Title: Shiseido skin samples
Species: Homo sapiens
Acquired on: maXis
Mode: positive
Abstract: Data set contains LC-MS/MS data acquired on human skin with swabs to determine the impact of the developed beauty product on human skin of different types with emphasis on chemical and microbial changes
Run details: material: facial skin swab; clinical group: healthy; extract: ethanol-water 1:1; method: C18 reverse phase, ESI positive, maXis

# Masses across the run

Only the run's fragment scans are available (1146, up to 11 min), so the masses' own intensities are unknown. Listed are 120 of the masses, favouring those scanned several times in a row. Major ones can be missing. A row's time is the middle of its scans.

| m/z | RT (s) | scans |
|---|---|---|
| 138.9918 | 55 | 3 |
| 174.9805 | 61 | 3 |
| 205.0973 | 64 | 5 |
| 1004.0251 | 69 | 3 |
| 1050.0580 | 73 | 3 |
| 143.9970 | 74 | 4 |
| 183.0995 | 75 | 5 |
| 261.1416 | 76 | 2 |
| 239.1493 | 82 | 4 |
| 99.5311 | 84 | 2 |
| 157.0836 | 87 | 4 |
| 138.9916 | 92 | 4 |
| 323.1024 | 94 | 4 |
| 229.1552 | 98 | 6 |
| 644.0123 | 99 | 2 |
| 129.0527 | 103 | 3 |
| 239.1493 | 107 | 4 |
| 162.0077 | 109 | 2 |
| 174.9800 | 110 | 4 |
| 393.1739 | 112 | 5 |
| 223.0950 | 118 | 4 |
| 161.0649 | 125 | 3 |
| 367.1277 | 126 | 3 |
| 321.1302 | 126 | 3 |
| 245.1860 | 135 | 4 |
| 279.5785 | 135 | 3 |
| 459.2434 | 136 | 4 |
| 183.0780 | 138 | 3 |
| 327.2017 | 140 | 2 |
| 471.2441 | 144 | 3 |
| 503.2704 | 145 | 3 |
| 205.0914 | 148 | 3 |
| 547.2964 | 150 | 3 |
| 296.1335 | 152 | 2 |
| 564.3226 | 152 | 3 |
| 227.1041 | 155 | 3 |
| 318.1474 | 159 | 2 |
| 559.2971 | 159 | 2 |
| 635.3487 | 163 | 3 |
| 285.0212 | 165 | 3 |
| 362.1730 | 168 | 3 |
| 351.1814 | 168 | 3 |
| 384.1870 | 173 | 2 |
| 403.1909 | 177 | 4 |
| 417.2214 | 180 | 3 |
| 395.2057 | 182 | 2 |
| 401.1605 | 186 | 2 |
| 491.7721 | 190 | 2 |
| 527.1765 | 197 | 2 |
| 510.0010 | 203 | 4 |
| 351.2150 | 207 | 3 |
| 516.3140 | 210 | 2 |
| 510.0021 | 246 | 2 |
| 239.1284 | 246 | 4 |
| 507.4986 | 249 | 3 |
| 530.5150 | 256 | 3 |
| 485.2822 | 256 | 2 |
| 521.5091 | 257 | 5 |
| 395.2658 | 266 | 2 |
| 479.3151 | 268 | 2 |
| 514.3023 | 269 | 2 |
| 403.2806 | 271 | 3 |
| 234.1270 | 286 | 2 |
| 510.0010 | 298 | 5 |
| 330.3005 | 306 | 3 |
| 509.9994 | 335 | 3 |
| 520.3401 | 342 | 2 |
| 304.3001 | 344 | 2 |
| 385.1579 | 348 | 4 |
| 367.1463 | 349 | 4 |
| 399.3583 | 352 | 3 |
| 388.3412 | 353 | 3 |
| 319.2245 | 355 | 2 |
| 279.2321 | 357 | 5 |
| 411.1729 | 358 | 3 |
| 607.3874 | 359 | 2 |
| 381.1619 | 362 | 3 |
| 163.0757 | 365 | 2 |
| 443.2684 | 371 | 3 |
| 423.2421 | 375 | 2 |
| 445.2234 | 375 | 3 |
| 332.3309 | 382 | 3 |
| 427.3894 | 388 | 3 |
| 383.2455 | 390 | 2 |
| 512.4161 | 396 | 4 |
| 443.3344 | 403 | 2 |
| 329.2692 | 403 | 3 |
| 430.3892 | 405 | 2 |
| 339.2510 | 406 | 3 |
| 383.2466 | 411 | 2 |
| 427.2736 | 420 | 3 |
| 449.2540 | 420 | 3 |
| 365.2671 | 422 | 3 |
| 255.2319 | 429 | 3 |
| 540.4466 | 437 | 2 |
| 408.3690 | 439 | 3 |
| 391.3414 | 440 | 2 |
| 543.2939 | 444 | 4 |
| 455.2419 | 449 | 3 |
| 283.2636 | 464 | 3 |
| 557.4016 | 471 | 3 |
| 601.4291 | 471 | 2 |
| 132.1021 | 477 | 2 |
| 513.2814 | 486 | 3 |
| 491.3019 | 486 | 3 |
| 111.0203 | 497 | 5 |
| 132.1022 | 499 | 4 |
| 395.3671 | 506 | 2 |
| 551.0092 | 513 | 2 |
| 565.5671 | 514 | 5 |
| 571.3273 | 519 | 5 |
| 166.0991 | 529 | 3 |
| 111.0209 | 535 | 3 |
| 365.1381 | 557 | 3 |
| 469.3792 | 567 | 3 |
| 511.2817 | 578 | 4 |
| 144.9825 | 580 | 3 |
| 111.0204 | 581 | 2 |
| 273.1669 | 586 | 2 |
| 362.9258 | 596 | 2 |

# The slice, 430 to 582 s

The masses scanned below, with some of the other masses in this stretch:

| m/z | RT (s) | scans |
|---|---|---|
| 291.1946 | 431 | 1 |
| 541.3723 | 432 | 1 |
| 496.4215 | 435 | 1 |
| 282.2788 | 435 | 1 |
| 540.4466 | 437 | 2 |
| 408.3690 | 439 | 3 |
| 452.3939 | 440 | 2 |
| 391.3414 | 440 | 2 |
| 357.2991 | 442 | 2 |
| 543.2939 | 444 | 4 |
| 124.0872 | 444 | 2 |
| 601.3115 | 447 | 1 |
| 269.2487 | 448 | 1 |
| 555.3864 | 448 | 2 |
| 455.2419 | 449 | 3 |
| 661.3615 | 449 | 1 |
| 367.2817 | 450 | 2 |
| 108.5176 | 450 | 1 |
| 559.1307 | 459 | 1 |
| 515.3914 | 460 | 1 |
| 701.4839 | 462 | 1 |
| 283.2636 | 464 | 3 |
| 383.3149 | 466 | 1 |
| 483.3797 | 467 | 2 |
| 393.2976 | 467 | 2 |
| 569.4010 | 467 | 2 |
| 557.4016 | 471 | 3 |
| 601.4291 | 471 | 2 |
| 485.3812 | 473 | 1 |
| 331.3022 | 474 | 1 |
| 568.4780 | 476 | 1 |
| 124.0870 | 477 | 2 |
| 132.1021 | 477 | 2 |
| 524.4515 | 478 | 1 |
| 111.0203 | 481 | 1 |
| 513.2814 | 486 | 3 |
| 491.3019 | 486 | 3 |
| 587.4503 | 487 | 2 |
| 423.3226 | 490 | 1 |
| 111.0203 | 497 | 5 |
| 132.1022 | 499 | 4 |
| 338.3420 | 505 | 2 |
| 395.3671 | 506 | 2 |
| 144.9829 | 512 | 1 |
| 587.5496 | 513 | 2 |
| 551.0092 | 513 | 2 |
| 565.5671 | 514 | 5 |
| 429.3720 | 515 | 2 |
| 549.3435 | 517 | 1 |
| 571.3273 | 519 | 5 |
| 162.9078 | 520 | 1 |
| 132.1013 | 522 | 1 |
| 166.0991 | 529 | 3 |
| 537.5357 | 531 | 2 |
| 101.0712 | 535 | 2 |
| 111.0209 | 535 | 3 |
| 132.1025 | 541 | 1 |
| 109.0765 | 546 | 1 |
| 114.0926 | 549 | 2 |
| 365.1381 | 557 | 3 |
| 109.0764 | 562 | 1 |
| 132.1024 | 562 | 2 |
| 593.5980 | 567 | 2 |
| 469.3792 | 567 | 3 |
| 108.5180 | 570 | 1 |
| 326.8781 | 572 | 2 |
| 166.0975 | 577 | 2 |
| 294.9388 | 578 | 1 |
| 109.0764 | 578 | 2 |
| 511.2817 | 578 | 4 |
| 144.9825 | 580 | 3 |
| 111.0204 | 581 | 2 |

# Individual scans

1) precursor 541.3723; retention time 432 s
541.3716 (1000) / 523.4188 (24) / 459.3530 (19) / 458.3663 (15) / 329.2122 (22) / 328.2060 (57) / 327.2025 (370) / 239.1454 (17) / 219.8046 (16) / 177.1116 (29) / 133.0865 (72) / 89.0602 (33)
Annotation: By mass alone: 89.0602 C4H9O2+. No confident formula. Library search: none. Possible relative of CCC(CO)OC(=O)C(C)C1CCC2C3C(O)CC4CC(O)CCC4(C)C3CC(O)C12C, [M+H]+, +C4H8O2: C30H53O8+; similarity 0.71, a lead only.

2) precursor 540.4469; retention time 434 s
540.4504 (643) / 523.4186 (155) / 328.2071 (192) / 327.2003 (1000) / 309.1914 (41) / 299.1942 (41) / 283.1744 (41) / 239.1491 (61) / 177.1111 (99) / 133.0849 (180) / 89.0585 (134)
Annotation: C28H62NO8+; most likely C28H58O8 as [M+NH4]+. No structure assigned. (p = 0.82).
Annotated peaks: 239.1491 = C10H23O6+; 283.1744 = C12H27O7+; 327.2003 = C14H31O8+; 523.4186 = C28H59O8+ (NH3 lost); 540.4504 = C28H62NO8+ (precursor)
Ranked candidates for C28H58O8 [M+NH4]+: CCCCCCCCCCCCCCOCCOCCOCCOCCOCCOCCOCCO 0.10; CCCCCCCCCCCCC(C)OCCOCCOCCOCCOCCOCCOCCO (in silico) 0.04; other 0.86

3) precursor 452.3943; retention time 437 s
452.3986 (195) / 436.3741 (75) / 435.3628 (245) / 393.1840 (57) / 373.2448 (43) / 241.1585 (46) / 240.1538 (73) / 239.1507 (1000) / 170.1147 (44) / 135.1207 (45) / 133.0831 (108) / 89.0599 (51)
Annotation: C24H54NO6+; most likely C24H50O6 as [M+NH4]+. No structure assigned. (p = 0.91). Likely class: Organooxygen compounds. A better scan would help confirm this.
Annotated peaks: 239.1507 = C10H23O6+; 452.3986 = C24H54NO6+ (precursor)
Ranked candidates for C24H50O6 [M+NH4]+: CCCCCCCCCCCCCCOCCOCCOCCOCCOCCO 0.47; other 0.53

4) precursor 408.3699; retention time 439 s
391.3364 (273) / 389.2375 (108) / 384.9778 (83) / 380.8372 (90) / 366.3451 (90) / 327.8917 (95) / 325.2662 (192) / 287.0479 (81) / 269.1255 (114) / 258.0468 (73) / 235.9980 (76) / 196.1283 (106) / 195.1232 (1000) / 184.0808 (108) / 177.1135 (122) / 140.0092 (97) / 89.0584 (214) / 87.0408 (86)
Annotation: Ion formula probably C22H50NO5+. (p = 0.66).
Annotated peaks: 195.1232 = C8H19O5+
Ranked candidates for C22H46O5 [M+NH4]+: 2-[2-[2-(2-tetradecoxyethoxy)ethoxy]ethoxy]ethanol, CCCCCCCCCCCCCCOCCOCCOCCOCCO 0.44; other 0.56

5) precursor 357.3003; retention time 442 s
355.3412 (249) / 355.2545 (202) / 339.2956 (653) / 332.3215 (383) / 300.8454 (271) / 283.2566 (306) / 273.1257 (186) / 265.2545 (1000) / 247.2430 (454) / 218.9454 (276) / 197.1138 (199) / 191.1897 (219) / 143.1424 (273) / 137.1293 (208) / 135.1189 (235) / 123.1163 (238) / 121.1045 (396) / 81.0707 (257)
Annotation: C21H41O4+; most likely C21H40O4 as [M+H]+. No structure assigned. Much of the strong signal is not assigned to this ion.

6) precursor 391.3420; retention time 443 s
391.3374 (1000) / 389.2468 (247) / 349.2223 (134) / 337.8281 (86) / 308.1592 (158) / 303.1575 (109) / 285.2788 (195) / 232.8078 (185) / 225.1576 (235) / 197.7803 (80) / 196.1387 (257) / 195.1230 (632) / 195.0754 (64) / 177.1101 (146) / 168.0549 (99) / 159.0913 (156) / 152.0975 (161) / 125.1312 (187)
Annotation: Ion formula probably C22H47O5+. A better scan would help confirm this.

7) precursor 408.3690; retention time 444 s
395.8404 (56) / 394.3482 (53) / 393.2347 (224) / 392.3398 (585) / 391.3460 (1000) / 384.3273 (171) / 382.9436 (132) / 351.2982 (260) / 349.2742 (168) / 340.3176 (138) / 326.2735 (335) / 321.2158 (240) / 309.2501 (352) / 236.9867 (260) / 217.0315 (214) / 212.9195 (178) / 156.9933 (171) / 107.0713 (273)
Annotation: Ion formula probably C22H50NO5+. A better scan would help confirm this.

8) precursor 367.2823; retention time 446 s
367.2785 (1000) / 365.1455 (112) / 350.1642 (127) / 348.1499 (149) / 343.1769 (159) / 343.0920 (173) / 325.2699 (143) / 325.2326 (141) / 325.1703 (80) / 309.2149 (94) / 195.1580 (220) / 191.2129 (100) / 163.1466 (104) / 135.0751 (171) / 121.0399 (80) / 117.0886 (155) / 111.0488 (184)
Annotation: Ion formula probably C20H40NaO4+. Another ion of the same compound would help confirm this. Much of the strong signal is not assigned to this ion.

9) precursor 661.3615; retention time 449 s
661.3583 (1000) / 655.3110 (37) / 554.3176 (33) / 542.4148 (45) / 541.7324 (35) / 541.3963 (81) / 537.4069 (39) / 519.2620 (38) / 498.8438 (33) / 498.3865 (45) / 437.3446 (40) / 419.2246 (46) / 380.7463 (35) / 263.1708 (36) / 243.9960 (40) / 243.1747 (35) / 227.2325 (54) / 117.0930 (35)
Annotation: By mass alone: 117.0930 C6H13O2+. No confident formula. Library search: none.

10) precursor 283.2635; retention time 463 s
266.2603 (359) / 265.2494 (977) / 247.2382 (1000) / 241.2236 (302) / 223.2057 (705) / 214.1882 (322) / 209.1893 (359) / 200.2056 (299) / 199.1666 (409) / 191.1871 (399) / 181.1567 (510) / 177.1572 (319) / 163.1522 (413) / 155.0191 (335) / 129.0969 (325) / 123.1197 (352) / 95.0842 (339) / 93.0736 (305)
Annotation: Ion formula probably C18H35O2+.

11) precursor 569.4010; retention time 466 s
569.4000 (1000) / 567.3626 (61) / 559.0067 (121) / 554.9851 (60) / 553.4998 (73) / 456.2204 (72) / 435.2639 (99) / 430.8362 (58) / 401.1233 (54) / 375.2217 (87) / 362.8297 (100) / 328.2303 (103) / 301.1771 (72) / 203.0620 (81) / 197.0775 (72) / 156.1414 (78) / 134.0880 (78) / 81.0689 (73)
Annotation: Composition C30H58NaO8+; not identified further. Another ion of the same compound would help confirm this.

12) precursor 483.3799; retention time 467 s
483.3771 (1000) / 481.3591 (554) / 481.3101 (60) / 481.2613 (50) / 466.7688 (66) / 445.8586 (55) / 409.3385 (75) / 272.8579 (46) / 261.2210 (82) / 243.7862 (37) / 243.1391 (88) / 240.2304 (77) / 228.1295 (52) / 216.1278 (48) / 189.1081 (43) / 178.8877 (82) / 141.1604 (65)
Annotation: Formula candidates: C27H51N2O5+, score 0.11. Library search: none.

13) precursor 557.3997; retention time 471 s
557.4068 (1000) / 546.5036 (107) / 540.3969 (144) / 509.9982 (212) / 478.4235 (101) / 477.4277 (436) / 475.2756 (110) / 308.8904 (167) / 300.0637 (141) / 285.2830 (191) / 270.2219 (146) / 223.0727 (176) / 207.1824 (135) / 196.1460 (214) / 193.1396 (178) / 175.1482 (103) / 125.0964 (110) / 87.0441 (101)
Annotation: Ion formula probably C29H58NaO8+. Another ion of the same compound would help confirm this.

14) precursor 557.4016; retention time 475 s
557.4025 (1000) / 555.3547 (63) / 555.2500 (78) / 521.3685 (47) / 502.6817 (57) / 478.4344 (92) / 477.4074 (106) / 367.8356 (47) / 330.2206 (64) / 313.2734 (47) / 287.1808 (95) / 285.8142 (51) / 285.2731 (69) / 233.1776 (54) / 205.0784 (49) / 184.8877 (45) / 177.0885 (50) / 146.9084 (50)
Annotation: Ion formula probably C29H58NaO8+. Another ion of the same compound would help confirm this.

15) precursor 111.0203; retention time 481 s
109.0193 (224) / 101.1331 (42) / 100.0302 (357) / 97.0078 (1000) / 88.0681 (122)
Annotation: Ion formula probably C2H8O3P+. A better scan would help confirm this. Much of the strong signal is not assigned to this ion.

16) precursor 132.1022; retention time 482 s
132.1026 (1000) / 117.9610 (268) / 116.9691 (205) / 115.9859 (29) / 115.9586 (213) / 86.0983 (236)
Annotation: C6H14NO2+; most likely C6H13NO2 as [M+H]+. No structure assigned.

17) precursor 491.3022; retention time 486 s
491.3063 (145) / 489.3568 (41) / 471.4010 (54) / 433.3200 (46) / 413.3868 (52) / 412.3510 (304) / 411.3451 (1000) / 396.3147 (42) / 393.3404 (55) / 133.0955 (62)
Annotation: Losses from the precursor: SO3 to 411.3451. By mass alone: 133.0955 C5H13N2O2+. No confident formula. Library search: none.

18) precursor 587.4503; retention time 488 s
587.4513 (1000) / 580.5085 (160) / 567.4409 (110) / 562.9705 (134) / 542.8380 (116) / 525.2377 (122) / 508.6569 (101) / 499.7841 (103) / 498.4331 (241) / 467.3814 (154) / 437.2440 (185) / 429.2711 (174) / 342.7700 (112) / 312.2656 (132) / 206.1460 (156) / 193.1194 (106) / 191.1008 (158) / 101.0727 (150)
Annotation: Losses from the precursor: HF to 567.4409. By mass alone: 101.0727 C4H9N2O+. No confident formula. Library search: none.

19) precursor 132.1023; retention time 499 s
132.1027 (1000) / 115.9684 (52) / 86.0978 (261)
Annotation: [M+H]+ of C6H13NO2; a weak lead is Leucine, CC(C)CC(N)C(=O)O or something close to it. (p = 0.53). Likely class: Carboxylic acids and derivatives.
Annotated peaks: 86.0978 = C5H12N+ (CH2O2 lost); 132.1027 = C6H14NO2+ (precursor)

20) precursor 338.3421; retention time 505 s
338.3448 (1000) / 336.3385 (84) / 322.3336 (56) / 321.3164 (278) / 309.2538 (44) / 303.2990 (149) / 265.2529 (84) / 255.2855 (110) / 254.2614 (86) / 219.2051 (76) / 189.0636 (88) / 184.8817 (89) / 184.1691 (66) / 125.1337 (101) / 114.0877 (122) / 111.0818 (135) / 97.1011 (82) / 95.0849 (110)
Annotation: A weak lead: FA 22:1 amide, C22H43NO, [M+H]+. (p = 0.60).
Annotated peaks: 95.0849 = C7H11+; 97.1011 = C7H13+; 111.0818 = C7H11O+; 125.1337 = C9H17+; 184.1691 = C11H22NO+ (C11H22 lost); 265.2529 = C18H33O+ (C4H11N lost); 321.3164 = C22H41O+ (NH3 lost); 338.3448 = C22H44NO+ (precursor)

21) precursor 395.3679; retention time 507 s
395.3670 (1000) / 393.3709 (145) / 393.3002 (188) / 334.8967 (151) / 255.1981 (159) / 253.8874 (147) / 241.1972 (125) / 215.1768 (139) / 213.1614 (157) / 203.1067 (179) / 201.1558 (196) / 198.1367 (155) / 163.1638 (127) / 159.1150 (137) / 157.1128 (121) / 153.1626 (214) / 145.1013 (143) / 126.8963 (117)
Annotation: Ion formula probably C29H47+. A better scan would help confirm this. Much of the strong signal is not assigned to this ion.

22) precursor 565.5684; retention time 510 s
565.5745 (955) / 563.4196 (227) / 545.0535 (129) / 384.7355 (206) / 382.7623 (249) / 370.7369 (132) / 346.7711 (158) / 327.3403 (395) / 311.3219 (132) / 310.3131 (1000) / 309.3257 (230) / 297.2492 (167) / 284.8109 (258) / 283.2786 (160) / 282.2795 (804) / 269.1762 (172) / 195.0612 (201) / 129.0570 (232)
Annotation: [M+H]+ of C36H72N2O2; a weak lead is N-[2-(hexadecanoylamino)ethyl]octadecanamide, CCCCCCCCCCCCCCCCCC(=O)NCCNC(=O)CCCCCCCCCCCCCCC or something close to it. A better scan would help confirm this. (p = 0.69).
Annotated peaks: 282.2795 = C18H36NO+; 309.3257 = C20H41N2+; 310.3131 = C20H40NO+; 327.3403 = C20H43N2O+

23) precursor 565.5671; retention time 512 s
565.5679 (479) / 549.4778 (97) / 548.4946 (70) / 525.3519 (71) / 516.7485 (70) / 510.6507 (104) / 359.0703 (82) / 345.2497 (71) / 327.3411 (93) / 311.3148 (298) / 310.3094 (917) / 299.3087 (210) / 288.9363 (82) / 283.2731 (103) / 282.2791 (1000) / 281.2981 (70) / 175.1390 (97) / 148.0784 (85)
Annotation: [M+H]+ of C36H72N2O2; a weak lead is N-[2-(hexadecanoylamino)ethyl]octadecanamide, CCCCCCCCCCCCCCCCCC(=O)NCCNC(=O)CCCCCCCCCCCCCCC or something close to it. A better scan would help confirm this. (p = 0.69).
Annotated peaks: 281.2981 = C18H37N2+; 282.2791 = C18H36NO+; 283.2731 = C17H35N2O+; 299.3087 = C18H39N2O+; 310.3094 = C20H40NO+; 327.3411 = C20H43N2O+; 565.5679 = C36H73N2O2+ (precursor)

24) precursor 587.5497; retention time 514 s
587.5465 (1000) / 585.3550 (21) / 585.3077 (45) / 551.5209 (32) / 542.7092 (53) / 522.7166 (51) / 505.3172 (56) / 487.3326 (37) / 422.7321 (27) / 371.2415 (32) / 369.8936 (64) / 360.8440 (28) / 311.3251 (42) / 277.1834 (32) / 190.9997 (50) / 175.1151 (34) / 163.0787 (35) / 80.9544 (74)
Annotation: Comes out with scan 22, and the two masses fit one molecule, C36H72N2O2, as [M+H]+ there and [M+Na]+ here. So this ion is probably C36H72N2NaO2+.

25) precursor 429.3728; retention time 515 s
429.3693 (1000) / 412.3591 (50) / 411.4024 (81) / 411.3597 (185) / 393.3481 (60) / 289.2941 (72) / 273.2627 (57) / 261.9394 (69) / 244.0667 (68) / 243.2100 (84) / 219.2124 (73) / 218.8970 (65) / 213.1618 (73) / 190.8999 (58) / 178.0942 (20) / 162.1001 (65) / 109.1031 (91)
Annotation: Ion formula probably C29H49O2+.

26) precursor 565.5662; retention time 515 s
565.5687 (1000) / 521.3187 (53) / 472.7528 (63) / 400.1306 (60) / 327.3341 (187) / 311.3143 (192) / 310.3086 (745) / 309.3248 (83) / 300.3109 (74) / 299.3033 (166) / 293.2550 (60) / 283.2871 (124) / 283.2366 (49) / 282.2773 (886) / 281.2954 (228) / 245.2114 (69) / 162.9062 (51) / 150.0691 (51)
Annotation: Likely N-[2-(hexadecanoylamino)ethyl]octadecanamide, CCCCCCCCCCCCCCCCCC(=O)NCCNC(=O)CCCCCCCCCCCCCCC or a close isomer (C36H72N2O2, [M+H]+). (p = 0.72).
Annotated peaks: 281.2954 = C18H37N2+; 282.2773 = C18H36NO+; 283.2366 = C16H31N2O2+; 299.3033 = C18H39N2O+; 309.3248 = C20H41N2+; 310.3086 = C20H40NO+; 327.3341 = C20H43N2O+; 565.5687 = C36H73N2O2+ (precursor)

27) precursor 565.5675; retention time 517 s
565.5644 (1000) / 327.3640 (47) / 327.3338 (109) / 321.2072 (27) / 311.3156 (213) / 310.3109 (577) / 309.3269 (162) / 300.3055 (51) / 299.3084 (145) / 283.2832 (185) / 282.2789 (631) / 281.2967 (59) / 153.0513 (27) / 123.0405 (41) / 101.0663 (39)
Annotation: Likely N-[2-(hexadecanoylamino)ethyl]octadecanamide, CCCCCCCCCCCCCCCCCC(=O)NCCNC(=O)CCCCCCCCCCCCCCC or a close isomer (C36H72N2O2, [M+H]+). (p = 0.72).
Annotated peaks: 281.2967 = C18H37N2+; 282.2789 = C18H36NO+; 299.3084 = C18H39N2O+; 309.3269 = C20H41N2+; 310.3109 = C20H40NO+; 327.3338 = C20H43N2O+; 327.3640 = C22H47O+; 565.5644 = C36H73N2O2+ (precursor)

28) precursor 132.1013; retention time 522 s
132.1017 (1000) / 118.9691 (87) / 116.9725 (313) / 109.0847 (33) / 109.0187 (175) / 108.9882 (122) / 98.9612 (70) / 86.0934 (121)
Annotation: Ion formula probably C6H14NO2+.

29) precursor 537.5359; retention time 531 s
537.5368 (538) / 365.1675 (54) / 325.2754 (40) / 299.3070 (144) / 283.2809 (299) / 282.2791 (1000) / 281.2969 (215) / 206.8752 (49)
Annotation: [M+H]+ of C34H68N2O2; a weak lead is N-[2-(hexadecanoylamino)ethyl]hexadecanamide, CCCCCCCCCCCCCCCC(=O)NCCNC(=O)CCCCCCCCCCCCCCC or something close to it. A better scan would help confirm this. (p = 0.56).
Annotated peaks: 281.2969 = C18H37N2+; 282.2791 = C18H36NO+; 299.3070 = C18H39N2O+; 537.5368 = C34H69N2O2+ (precursor)

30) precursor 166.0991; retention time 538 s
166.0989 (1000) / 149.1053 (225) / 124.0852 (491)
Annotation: C8H12N3O+; most likely C8H11N3O as [M+H]+. No structure assigned. (p = 0.85). Likely class: Organonitrogen compounds. A better scan would help confirm this.
Annotated peaks: 124.0852 = C6H10N3+ (C2H2O lost); 166.0989 = C8H12N3O+ (precursor)

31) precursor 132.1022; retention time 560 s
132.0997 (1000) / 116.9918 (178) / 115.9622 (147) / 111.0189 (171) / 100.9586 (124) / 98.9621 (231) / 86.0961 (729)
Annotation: Losses from the precursor: CH2O2 to 86.0961. By mass alone: 86.0961 C5H12N+. Possible markers: 86.0961 (leucine or isoleucine immonium). No confident formula. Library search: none.

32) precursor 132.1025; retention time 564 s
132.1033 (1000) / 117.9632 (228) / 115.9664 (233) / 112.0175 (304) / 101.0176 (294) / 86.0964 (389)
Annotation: C6H14NO2+; most likely C6H13NO2 as [M+H]+. No structure assigned.

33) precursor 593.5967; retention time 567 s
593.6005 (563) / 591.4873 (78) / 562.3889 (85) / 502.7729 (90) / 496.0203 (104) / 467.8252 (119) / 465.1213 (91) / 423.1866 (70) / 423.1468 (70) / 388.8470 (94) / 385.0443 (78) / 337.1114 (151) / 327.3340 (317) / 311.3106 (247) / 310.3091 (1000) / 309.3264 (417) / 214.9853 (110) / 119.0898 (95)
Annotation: [M+H]+ of C38H76N2O2; a weak lead is CCCCCCCCCCCCCCCCCC(=O)NCCNC(=O)CCCCCCCCCCCCCCCCC or something close to it. A better scan would help confirm this. (p = 0.51).
Annotated peaks: 309.3264 = C20H41N2+; 310.3091 = C20H40NO+; 327.3340 = C20H43N2O+; 593.6005 = C38H77N2O2+ (precursor)

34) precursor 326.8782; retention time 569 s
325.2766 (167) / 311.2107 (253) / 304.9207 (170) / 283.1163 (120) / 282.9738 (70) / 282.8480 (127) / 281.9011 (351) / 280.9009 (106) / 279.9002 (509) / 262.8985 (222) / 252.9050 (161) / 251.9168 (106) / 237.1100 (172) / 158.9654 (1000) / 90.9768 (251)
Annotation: Likely inorganic or metal-containing ion. A better scan would help confirm this. (p = 0.78)

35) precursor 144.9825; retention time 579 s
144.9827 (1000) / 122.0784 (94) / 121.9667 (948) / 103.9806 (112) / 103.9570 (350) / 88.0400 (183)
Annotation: Composition C5H2N2NaS+; not identified further. A better scan would help confirm this. Much of the strong signal is not assigned to this ion.

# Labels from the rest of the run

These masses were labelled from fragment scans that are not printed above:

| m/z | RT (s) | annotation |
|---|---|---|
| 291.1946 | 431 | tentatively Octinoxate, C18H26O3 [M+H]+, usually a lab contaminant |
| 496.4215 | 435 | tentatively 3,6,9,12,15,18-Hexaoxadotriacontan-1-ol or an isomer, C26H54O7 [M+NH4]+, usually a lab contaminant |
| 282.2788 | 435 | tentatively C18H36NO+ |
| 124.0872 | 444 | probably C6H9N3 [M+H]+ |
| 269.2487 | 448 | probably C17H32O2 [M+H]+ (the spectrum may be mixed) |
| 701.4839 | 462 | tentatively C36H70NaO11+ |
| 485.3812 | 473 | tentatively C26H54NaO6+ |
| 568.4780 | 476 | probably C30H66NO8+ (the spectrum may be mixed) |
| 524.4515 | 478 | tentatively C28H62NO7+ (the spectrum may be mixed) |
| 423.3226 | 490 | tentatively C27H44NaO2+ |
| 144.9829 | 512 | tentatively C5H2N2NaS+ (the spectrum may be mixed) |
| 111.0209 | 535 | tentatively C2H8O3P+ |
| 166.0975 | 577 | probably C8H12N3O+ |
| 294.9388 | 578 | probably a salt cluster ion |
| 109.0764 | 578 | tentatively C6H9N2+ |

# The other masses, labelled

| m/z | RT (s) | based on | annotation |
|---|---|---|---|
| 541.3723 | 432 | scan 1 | unlabelled |
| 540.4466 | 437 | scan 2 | probably C28H58O8 [M+NH4]+ |
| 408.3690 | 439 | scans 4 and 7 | tentatively C22H50NO5+ |
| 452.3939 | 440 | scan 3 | probably C24H50O6 [M+NH4]+ |
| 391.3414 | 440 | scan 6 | tentatively C22H47O5+ |
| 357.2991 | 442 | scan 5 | probably C21H40O4 [M+H]+ (the spectrum may be mixed) |
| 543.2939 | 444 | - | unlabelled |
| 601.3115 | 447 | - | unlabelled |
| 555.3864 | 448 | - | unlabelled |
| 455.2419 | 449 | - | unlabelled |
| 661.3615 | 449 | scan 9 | unlabelled |
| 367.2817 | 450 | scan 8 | tentatively C20H40NaO4+ (the spectrum may be mixed) |
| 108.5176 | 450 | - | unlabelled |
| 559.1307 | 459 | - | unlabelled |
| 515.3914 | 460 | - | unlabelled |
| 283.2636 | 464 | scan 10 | tentatively C18H35O2+ |
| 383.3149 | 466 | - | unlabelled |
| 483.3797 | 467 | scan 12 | unlabelled |
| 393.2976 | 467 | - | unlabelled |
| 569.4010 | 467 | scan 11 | probably C30H58NaO8+ |
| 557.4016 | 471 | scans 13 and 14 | tentatively C29H58NaO8+ |
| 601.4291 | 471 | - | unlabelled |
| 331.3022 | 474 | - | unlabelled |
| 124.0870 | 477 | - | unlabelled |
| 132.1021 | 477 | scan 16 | probably C6H13NO2 [M+H]+ |
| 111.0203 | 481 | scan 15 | tentatively C2H8O3P+ (the spectrum may be mixed) |
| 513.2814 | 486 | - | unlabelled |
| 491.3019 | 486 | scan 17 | unlabelled |
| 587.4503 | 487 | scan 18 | unlabelled |
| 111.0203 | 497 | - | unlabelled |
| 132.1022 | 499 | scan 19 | tentatively Leucine or an isomer, C6H13NO2 [M+H]+ |
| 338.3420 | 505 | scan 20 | tentatively FA 22:1 amide, C22H43NO [M+H]+, usually a lab contaminant |
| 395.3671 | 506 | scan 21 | tentatively C29H47+ (the spectrum may be mixed) |
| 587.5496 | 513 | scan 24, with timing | probably [M+Na]+ of the molecule that gives 565.5671 (likely N-[2-(hexadecanoylamino)ethyl]octadecanamide or an isomer), usually a lab contaminant |
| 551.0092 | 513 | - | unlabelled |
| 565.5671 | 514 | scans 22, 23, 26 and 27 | likely N-[2-(hexadecanoylamino)ethyl]octadecanamide or an isomer, C36H72N2O2 [M+H]+, usually a lab contaminant |
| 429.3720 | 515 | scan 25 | tentatively C29H49O2+ |
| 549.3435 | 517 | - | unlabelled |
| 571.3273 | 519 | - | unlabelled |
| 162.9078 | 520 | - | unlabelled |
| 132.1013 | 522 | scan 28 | tentatively C6H14NO2+ |
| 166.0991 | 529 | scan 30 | probably C8H11N3O [M+H]+ |
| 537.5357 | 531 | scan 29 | tentatively N-[2-(hexadecanoylamino)ethyl]hexadecanamide or an isomer, C34H68N2O2 [M+H]+, usually a lab contaminant |
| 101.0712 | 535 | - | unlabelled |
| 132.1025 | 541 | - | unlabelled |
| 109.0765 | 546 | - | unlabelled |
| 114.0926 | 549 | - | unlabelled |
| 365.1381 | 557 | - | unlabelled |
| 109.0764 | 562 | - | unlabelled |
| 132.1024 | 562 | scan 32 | probably C6H13NO2 [M+H]+ |
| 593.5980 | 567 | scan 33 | tentatively CCCCCCCCCCCCCCCCCC(=O)NCCNC(=O)CCCCCCCCCCCCCCCCC or an isomer, C38H76N2O2 [M+H]+, usually a lab contaminant |
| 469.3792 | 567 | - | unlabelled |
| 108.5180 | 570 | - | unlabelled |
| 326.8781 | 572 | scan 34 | probably an inorganic or metal-containing ion |
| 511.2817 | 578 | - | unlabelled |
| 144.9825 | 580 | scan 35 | probably C5H2N2NaS+ (the spectrum may be mixed) |
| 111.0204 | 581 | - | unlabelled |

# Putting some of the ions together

- At 514 s, 2 masses probably come from one molecule, likely N-[2-(hexadecanoylamino)ethyl]octadecanamide or an isomer (C36H72N2O2), usually a lab contaminant: 565.5671 [M+H]+ and 587.5496 [M+Na]+.